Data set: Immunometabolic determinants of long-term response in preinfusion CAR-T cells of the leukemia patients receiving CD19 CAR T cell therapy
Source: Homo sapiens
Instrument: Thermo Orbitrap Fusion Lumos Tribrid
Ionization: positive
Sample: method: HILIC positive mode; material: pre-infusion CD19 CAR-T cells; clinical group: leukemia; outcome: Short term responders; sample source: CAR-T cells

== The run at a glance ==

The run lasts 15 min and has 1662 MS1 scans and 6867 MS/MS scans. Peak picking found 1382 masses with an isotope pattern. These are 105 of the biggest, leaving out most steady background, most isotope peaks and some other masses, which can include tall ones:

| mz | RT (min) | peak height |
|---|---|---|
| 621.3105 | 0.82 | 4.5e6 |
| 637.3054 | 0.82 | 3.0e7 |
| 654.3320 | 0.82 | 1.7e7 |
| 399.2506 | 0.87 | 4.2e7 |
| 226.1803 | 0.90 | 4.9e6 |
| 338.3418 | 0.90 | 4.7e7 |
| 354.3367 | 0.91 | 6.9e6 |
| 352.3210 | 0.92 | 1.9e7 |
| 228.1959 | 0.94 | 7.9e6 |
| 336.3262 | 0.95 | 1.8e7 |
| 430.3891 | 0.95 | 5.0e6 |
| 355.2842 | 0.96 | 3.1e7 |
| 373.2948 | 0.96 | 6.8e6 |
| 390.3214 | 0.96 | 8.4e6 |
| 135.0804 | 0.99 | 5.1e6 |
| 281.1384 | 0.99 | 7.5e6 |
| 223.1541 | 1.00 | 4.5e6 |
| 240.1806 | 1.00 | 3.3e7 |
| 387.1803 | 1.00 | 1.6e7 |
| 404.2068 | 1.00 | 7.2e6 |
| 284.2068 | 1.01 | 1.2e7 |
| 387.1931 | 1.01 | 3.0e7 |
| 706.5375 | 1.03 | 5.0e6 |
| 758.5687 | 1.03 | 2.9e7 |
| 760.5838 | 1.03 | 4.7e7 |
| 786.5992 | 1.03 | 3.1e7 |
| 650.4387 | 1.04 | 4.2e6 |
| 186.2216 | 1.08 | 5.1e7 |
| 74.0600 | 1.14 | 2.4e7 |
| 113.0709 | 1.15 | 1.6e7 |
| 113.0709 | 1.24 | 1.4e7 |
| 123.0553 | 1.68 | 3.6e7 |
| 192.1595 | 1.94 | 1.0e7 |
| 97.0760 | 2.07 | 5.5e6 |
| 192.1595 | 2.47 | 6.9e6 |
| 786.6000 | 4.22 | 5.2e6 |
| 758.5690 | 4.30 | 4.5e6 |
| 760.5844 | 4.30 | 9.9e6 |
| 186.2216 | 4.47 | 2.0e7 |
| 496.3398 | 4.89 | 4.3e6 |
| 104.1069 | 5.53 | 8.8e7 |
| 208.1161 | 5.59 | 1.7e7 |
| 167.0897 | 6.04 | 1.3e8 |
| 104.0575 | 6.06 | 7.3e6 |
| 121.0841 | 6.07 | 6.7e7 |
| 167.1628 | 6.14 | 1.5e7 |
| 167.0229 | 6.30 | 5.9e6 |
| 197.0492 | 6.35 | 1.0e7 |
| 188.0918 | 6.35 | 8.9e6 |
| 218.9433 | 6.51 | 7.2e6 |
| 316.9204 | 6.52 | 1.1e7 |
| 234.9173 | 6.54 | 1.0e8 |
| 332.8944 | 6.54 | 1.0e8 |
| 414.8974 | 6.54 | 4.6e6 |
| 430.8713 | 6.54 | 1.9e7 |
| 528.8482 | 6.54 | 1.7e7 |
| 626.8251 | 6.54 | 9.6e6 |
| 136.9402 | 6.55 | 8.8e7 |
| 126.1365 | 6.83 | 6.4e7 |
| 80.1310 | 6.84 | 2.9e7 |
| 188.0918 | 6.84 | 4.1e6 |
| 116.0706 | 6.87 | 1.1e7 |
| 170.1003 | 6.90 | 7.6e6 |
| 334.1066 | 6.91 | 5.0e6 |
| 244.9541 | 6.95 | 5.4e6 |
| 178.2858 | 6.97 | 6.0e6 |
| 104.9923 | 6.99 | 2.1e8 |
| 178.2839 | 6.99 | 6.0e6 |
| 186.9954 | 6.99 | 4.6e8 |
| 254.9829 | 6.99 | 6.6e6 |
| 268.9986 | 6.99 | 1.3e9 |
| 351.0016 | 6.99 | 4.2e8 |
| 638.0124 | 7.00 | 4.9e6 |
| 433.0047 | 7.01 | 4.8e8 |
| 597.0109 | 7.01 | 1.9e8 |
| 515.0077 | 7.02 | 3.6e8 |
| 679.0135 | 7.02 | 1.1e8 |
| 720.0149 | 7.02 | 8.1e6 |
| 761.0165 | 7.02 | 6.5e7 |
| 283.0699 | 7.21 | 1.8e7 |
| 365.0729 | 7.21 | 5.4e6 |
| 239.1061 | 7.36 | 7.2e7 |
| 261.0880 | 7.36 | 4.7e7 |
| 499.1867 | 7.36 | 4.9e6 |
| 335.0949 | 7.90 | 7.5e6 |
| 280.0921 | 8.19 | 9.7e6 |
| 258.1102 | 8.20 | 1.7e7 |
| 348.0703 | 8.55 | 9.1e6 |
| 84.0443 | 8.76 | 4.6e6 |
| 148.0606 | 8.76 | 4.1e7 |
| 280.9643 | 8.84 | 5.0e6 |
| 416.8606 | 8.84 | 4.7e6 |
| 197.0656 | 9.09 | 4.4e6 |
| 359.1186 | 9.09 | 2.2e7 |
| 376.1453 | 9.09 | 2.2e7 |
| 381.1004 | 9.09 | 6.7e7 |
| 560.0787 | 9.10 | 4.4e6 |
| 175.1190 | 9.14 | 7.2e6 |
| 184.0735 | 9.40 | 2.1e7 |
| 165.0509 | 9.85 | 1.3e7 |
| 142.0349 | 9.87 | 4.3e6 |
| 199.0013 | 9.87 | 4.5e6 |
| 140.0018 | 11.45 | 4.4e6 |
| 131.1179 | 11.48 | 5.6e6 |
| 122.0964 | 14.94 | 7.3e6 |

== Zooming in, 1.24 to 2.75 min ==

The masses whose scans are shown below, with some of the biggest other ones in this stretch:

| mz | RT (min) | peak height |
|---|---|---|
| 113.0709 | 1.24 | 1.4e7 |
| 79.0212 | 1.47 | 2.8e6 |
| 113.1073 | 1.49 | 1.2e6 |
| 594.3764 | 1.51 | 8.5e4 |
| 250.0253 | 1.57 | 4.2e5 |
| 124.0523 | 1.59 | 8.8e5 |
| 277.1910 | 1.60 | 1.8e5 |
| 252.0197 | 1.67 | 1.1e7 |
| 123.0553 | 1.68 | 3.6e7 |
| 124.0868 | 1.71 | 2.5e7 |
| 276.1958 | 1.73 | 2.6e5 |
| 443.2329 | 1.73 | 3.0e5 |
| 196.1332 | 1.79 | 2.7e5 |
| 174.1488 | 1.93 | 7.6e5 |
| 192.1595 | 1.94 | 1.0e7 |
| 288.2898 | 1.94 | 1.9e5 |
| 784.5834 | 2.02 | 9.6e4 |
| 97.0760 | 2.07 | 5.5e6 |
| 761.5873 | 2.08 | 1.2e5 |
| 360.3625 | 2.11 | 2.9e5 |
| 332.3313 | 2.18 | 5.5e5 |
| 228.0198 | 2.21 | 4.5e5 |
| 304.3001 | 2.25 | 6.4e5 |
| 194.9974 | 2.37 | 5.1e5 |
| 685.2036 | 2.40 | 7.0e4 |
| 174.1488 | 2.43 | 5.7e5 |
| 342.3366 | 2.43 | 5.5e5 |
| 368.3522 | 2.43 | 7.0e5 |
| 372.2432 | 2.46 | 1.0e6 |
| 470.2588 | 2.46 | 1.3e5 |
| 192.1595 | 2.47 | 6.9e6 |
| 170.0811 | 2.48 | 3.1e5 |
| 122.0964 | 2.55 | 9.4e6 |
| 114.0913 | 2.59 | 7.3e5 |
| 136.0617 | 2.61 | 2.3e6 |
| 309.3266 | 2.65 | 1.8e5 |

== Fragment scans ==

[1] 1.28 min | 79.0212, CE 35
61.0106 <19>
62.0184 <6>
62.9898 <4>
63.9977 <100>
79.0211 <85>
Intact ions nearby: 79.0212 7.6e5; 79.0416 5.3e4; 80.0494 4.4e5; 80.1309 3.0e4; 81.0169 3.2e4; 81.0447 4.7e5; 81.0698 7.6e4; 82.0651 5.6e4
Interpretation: C2H6OS, seen as [M+H]+; assigned to Dimethyl sulfoxide, C[S+](C)[O-]. Estimated probability 0.90.
Assigned peaks:
  61.0106 = C2H5S+ (loss of H2O)
  62.9898 = CH3OS+ (loss of CH4)
  79.0211 = precursor
Possible structures for C2H6OS [M+H]+ (probability):
  Dimethyl sulfoxide, C[S+](C)[O-] (0.90)
  something else (0.10)

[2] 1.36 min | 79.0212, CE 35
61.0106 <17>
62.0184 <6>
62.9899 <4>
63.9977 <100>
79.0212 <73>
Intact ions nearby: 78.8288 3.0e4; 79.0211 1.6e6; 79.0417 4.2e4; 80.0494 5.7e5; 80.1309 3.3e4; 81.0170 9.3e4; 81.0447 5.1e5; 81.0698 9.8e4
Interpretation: C2H6OS, seen as [M+H]+; assigned to Dimethyl sulfoxide, C[S+](C)[O-]. Estimated probability 0.90.
Assigned peaks:
  61.0106 = C2H5S+ (loss of H2O)
  79.0212 = precursor
Possible structures for C2H6OS [M+H]+ (probability):
  Dimethyl sulfoxide, C[S+](C)[O-] (0.90)
  something else (0.10)

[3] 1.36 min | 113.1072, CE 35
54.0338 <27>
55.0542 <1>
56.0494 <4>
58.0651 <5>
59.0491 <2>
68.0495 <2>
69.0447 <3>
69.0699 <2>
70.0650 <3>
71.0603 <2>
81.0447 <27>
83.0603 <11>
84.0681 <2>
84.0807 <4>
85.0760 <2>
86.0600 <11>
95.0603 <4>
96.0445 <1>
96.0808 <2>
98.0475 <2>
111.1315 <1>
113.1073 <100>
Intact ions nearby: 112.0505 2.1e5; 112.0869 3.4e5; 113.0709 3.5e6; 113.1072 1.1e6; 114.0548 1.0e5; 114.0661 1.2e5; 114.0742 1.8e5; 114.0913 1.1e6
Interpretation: Likely formula C6H12N2 ([M+H]+, ion C6H13N2+). Estimated probability 0.98.
Assigned peaks:
  54.0338 = C3H4N+ (loss of C3H9N)
  56.0494 = C3H6N+ (loss of C3H7N)
  58.0651 = C3H8N+ (loss of C3H5N)
  68.0495 = C4H6N+ (loss of C2H7N)
  69.0447 = C3H5N2+ (loss of C3H8)
  69.0699 = C5H9+ (loss of CH4N2)
  70.0650 = C4H8N+ (loss of C2H5N)
  71.0603 = C3H7N2+ (loss of C3H6)
  83.0603 = C4H7N2+ (loss of C2H6)
  84.0807 = C5H10N+ (loss of CH3N)
  85.0760 = C4H9N2+ (loss of C2H4)
  96.0808 = C6H10N+ (loss of NH3)
  113.1073 = precursor
Possible structures for C6H12N2 [M+H]+ (probability):
  1,4-Diazabicyclo[2.2.2]octane, C1CN2CCN1CC2 (0.21)
  1,2,3,6,7,8-hexahydro-1,4-diazocine, C1=NCCNCCC1 (0.04)
  4-propyl-2,3-dihydro-1H-imidazole, CCCC1=CNCN1 (0.03)
  something else (0.72)

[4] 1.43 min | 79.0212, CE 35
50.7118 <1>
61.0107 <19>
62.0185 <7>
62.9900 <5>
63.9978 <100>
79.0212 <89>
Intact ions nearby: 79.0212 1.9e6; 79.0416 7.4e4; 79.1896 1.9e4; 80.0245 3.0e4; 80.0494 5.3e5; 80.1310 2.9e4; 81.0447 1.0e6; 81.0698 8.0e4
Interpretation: C2H6OS, seen as [M+H]+; assigned to Dimethyl sulfoxide, C[S+](C)[O-]. Estimated probability 0.90.
Assigned peaks:
  61.0107 = C2H5S+ (loss of H2O)
  62.9900 = CH3OS+ (loss of CH4)
  79.0212 = precursor
Possible structures for C2H6OS [M+H]+ (probability):
  Dimethyl sulfoxide, C[S+](C)[O-] (0.90)
  something else (0.10)

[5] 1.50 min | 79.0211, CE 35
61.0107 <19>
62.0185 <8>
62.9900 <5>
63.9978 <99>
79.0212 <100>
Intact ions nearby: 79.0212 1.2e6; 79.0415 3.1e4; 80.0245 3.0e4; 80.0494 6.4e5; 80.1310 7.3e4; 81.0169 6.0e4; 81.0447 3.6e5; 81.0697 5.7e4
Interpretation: C2H6OS, seen as [M+H]+; assigned to Dimethyl sulfoxide, C[S+](C)[O-]. Estimated probability 0.90.
Assigned peaks:
  61.0107 = C2H5S+ (loss of H2O)
  62.9900 = CH3OS+ (loss of CH4)
  79.0212 = precursor
Possible structures for C2H6OS [M+H]+ (probability):
  Dimethyl sulfoxide, C[S+](C)[O-] (0.90)
  something else (0.10)

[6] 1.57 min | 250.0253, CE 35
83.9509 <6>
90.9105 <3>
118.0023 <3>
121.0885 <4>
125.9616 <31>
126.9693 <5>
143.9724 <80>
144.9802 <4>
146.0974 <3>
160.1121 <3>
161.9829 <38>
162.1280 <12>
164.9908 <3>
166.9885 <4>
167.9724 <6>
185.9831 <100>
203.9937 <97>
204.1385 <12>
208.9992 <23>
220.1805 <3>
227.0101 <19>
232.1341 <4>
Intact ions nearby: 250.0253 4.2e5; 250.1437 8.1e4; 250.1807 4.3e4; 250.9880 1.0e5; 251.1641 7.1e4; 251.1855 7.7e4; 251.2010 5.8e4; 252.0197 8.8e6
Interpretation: Reads as inorganic or metal-containing ion. Estimated probability 0.80.

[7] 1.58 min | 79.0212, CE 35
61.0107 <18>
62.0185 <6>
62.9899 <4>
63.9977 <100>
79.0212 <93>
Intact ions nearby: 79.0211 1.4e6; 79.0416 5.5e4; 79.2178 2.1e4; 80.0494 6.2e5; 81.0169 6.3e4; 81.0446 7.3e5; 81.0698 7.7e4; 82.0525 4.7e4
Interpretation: C2H6OS, seen as [M+H]+; assigned to Dimethyl sulfoxide, C[S+](C)[O-]. Estimated probability 0.90.
Assigned peaks:
  61.0107 = C2H5S+ (loss of H2O)
  79.0212 = precursor
Possible structures for C2H6OS [M+H]+ (probability):
  Dimethyl sulfoxide, C[S+](C)[O-] (0.90)
  something else (0.10)

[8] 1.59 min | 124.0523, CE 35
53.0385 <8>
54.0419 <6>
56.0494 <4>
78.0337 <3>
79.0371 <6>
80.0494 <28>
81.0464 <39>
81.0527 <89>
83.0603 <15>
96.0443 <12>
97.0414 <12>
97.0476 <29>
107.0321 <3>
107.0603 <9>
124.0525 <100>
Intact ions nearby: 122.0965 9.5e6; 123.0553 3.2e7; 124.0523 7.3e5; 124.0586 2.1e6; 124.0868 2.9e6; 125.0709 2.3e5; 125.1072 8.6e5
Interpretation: Neutral losses: HNCO to 81.0464. Small ions: 96.0443 C5H6NO+, 80.0494 C5H6N+, 53.0385 C4H5+. The spectrum may be mixed.

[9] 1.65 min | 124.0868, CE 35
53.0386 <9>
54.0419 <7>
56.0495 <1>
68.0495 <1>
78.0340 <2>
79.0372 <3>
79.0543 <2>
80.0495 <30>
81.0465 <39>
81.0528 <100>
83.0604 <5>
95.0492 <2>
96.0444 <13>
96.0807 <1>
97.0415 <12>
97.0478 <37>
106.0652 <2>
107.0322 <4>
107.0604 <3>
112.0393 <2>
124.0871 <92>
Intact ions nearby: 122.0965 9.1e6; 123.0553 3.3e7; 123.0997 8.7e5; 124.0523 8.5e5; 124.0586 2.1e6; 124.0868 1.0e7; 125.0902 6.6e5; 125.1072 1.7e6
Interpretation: Likely formula C6H9N3 ([M+H]+, ion C6H10N3+).

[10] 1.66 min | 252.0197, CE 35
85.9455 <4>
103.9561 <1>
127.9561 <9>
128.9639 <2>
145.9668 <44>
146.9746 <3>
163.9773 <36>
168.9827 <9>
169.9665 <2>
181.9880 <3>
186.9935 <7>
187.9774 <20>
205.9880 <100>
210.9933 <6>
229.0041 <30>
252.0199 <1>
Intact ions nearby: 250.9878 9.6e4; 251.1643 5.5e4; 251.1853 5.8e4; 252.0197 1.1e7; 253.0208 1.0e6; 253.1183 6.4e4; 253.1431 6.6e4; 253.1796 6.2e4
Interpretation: Reads as inorganic or metal-containing ion. Estimated probability 0.80.

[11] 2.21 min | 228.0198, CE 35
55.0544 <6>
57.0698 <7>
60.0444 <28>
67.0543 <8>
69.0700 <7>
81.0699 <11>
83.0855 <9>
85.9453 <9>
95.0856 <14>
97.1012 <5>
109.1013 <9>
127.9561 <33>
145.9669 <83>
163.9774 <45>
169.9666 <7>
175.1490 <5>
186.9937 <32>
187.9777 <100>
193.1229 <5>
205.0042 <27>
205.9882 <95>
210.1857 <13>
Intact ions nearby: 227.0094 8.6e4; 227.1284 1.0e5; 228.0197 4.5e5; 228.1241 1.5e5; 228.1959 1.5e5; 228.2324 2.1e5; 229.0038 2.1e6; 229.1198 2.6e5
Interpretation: Unknown. The spectrum may be mixed.

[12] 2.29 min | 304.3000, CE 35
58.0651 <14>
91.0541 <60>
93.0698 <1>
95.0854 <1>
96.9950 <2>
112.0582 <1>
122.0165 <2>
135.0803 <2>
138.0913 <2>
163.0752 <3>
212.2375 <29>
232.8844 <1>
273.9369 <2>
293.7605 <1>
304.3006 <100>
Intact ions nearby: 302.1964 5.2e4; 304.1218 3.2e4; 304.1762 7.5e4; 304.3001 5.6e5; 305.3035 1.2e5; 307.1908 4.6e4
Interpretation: [M]+ of C21H38N; a weak lead is Benzododecinium, CCCCCCCCCCCC[N+](C)(C)Cc1ccccc1 or something close to it. Estimated probability 0.69. Likely class: Benzene and substituted derivatives.
Assigned peaks:
  58.0651 = C3H8N+
  91.0541 = C7H7+
  212.2375 = C14H30N+ (loss of C7H8)
  304.3006 = precursor

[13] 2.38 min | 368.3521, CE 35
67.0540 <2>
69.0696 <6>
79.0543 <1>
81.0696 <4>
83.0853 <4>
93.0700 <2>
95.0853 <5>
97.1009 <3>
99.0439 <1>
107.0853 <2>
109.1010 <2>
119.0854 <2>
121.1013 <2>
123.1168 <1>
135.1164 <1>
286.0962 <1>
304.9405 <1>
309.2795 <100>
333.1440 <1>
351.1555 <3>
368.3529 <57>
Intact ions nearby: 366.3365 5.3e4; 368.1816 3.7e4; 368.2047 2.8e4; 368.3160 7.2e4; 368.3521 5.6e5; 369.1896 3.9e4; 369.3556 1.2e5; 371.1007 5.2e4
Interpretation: A weak lead: FA 18:1 ester of choline, C23H46NO2, [M]+. Estimated probability 0.52.
Assigned peaks:
  69.0696 = C5H9+
  95.0853 = C7H11+
  309.2795 = C20H37O2+ (loss of C3H9N)
  368.3529 = precursor

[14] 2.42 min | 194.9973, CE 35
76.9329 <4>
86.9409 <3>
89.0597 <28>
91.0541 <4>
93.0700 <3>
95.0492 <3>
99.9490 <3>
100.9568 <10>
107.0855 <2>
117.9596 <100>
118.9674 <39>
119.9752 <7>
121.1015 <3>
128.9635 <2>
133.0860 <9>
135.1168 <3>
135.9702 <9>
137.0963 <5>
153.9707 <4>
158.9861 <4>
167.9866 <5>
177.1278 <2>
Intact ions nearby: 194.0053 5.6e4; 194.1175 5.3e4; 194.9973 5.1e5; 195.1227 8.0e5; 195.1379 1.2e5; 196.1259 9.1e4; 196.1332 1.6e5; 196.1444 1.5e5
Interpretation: Reads as inorganic or metal-containing ion. Estimated probability 0.80. The spectrum may be mixed.

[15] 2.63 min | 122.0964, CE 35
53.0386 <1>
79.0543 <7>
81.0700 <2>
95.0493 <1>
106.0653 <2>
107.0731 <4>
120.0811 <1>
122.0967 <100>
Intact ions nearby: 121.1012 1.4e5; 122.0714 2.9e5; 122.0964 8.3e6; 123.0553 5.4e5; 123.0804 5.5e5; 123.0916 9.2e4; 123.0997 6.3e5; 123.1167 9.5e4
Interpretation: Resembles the [M+H]+ spectrum of 3,5-Dimethylpyridine (Cc1cncc(C)c1, m/z 108.0808); the precursor differs by +CH2. Ion C8H12N+, neutral C8H11N. Probably one more CH2 (methylated form or homolog); the site is not known. The formula is firmer than the structure.
Assigned peaks:
  53.0386 = C4H5+ (loss of C4H7N)
  79.0543 = C6H7+ (loss of C2H5N)
  81.0700 = C6H9+ (loss of C2H3N)
  106.0653 = C7H8N+ (loss of CH4)
  107.0731 = C7H9N+•
  122.0967 = precursor

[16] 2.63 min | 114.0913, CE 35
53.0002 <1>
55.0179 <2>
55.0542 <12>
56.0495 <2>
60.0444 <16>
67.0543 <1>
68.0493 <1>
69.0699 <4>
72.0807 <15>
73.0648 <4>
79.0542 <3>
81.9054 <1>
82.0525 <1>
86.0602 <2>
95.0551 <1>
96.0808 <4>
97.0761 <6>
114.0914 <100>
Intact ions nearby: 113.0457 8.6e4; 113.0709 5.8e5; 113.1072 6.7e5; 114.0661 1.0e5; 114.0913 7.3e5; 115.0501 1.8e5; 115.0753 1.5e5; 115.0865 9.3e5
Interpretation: The ion is C6H12NO+. Estimated probability 1.00.
Assigned peaks:
  55.0179 = C3H3O+ (loss of C3H9N)
  55.0542 = C4H7+ (loss of C2H5NO)
  56.0495 = C3H6N+ (loss of C3H6O)
  60.0444 = C2H6NO+ (loss of C4H6)
  67.0543 = C5H7+ (loss of CH5NO)
  68.0493 = C4H6N+ (loss of C2H6O)
  69.0699 = C5H9+ (loss of CH3NO)
  72.0807 = C4H10N+ (loss of C2H2O)
  73.0648 = C4H9O+ (loss of C2H3N)
  79.0542 = C6H7+ (loss of H2O + NH3)
  86.0602 = C4H8NO+ (loss of C2H4)
  96.0808 = C6H10N+ (loss of H2O)
  114.0914 = precursor

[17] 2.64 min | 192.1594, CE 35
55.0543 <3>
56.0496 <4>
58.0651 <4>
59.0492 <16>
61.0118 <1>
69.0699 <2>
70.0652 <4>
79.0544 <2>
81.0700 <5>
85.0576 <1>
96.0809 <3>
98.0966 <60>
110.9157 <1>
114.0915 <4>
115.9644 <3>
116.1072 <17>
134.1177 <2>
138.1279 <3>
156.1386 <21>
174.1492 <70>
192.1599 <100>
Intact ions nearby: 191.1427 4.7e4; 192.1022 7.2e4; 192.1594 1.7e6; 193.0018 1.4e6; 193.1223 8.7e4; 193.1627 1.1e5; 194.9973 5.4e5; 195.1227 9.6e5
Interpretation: [M+H]+, C9H21NO3, CC(O)CN(CC(C)O)CC(C)O, Triisopropanolamine [level 2] Regioisomers cannot be ruled out by MS2.
Assigned peaks:
  59.0492 = C3H7O+
  81.0700 = C6H9+
  96.0809 = C6H10N+
  98.0966 = C6H12N+
  114.0915 = C6H12NO+
  116.1072 = C6H14NO+ (loss of C3H8O2)
  138.1279 = C9H16N+ (loss of 3 H2O)
  156.1386 = C9H18NO+ (loss of 2 H2O)
  174.1492 = C9H20NO2+ (loss of H2O)
  192.1599 = precursor

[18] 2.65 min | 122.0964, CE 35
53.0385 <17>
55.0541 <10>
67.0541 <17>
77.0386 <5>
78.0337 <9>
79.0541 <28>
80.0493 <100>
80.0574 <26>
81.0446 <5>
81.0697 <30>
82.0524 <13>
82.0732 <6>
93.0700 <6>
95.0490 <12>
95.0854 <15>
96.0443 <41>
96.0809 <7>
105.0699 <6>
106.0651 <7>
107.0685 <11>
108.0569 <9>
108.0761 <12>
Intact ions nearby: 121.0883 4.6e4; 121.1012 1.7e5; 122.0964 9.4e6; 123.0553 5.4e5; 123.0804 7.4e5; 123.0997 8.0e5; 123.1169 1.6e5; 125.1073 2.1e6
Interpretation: The ion is C8H12N+. Estimated probability 0.97.
Assigned peaks:
  53.0385 = C4H5+ (loss of C4H7N)
  55.0541 = C4H7+ (loss of C4H5N)
  67.0541 = C5H7+ (loss of C3H5N)
  77.0386 = C6H5+ (loss of C2H7N)
  78.0337 = C5H4N+ (loss of C3H8)
  79.0541 = C6H7+ (loss of C2H5N)
  80.0493 = C5H6N+ (loss of C3H6)
  81.0697 = C6H9+ (loss of C2H3N)
  93.0700 = C7H9+ (loss of CH3N)
  95.0854 = C7H11+ (loss of HCN)
  96.0809 = C6H10N+ (loss of C2H2)
  105.0699 = C8H9+ (loss of NH3)
  106.0651 = C7H8N+ (loss of CH4)

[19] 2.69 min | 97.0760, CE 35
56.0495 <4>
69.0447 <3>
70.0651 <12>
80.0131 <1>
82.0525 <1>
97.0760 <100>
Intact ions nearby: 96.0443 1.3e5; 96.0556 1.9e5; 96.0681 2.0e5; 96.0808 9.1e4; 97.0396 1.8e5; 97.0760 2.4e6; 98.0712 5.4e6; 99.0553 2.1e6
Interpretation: The ion is C5H9N2+. Estimated probability 1.00.
Assigned peaks:
  56.0495 = C3H6N+ (loss of C2H3N)
  69.0447 = C3H5N2+ (loss of C2H4)
  70.0651 = C4H8N+ (loss of HCN)
  97.0760 = precursor

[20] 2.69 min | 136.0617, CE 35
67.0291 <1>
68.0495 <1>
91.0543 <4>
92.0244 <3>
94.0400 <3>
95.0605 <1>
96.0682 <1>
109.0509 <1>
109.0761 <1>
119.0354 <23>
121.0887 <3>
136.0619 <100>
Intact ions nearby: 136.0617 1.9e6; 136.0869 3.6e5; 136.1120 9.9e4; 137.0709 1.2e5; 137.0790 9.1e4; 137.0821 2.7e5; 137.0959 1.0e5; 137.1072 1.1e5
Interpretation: [M+H]+ of Adenine (C5H5N5); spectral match. Nc1ncnc2[nH]cnc12. Class: Organoheterocyclic compounds > Imidazopyrimidines.
Assigned peaks:
  67.0291 = C3H3N2+ (loss of C2H3N3)
  92.0244 = C4H2N3+ (loss of CH4N2)
  94.0400 = C4H4N3+ (loss of CH2N2)
  109.0509 = C4H5N4+ (loss of HCN)
  119.0354 = C5H3N4+ (loss of NH3)
  136.0619 = precursor

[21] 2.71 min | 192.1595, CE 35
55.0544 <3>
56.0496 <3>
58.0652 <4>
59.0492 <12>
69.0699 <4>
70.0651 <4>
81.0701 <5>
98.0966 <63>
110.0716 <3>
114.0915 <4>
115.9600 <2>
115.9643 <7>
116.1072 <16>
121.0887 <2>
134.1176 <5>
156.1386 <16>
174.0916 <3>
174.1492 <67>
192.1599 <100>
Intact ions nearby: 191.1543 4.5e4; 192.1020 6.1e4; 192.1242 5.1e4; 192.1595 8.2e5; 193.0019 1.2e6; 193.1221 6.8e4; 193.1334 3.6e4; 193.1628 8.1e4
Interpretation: Level 2: Triisopropanolamine | C9H21NO3 | [M+H]+ | CC(O)CN(CC(C)O)CC(C)O.
Assigned peaks:
  59.0492 = C3H7O+
  81.0701 = C6H9+
  98.0966 = C6H12N+
  114.0915 = C6H12NO+
  116.1072 = C6H14NO+ (loss of C3H8O2)
  156.1386 = C9H18NO+ (loss of 2 H2O)
  174.1492 = C9H20NO2+ (loss of H2O)
  192.1599 = precursor

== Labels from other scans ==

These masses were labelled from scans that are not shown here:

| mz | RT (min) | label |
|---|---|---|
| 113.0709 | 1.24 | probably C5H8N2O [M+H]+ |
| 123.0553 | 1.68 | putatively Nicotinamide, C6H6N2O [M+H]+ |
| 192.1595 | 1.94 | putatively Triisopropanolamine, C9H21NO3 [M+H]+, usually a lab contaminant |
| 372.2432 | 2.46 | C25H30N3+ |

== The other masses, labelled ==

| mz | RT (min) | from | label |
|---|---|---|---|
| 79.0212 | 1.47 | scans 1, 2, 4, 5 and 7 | Dimethyl sulfoxide, C2H6OS [M+H]+, usually a lab contaminant |
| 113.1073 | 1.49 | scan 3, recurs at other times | probably C6H12N2 [M+H]+ (perhaps background, or a peak's tail) |
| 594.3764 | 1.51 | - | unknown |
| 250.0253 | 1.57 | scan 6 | probably an inorganic or metal-containing ion |
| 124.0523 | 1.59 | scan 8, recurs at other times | unknown (perhaps background, or a peak's tail) |
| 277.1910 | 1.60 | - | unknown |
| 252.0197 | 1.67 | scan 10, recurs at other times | probably an inorganic or metal-containing ion (perhaps background, or a peak's tail) |
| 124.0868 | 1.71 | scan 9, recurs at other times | probably C6H9N3 [M+H]+ (perhaps background, or a peak's tail) |
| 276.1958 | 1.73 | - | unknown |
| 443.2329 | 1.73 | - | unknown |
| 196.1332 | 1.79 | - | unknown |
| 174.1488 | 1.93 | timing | probably [M+H-H2O]+ of the molecule that gives 192.1595 (putatively Triisopropanolamine), usually a lab contaminant |
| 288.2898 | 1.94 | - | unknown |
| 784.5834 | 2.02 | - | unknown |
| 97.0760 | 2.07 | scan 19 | C5H9N2+ |
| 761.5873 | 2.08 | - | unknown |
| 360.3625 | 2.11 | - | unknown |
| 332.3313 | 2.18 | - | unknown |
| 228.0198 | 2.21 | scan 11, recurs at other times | unknown (perhaps background, or a peak's tail) |
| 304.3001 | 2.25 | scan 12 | tentatively Benzododecinium or an isomer, C21H38N [M]+, usually a lab contaminant |
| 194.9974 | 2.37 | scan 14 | probably an inorganic or metal-containing ion |
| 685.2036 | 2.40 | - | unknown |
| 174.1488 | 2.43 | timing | probably [M+H-H2O]+ of the molecule that gives 192.1595 (putatively Triisopropanolamine), usually a lab contaminant |
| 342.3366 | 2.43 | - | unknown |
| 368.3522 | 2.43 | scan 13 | tentatively FA 18:1 ester of choline, C23H46NO2 [M]+ |
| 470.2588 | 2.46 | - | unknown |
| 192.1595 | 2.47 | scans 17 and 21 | putatively Triisopropanolamine, C9H21NO3 [M+H]+, usually a lab contaminant |
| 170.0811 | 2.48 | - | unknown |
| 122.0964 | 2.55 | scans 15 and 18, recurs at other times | probably C8H11N [M+H]+ (perhaps background, or a peak's tail) |
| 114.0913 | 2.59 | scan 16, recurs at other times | C6H12NO+ (perhaps background, or a peak's tail) |
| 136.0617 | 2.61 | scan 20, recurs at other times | putatively Adenine, C5H5N5 [M+H]+ (perhaps background, or a peak's tail) |
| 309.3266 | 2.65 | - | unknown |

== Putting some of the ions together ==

- At 1.94 min, 2 masses probably come from one molecule, putatively Triisopropanolamine (C9H21NO3), usually a lab contaminant: 192.1595 [M+H]+ and 174.1488 [M+H-H2O]+.
- At 2.47 min, 2 masses probably come from one molecule, putatively Triisopropanolamine (C9H21NO3), usually a lab contaminant: 192.1595 [M+H]+ and 174.1488 [M+H-H2O]+.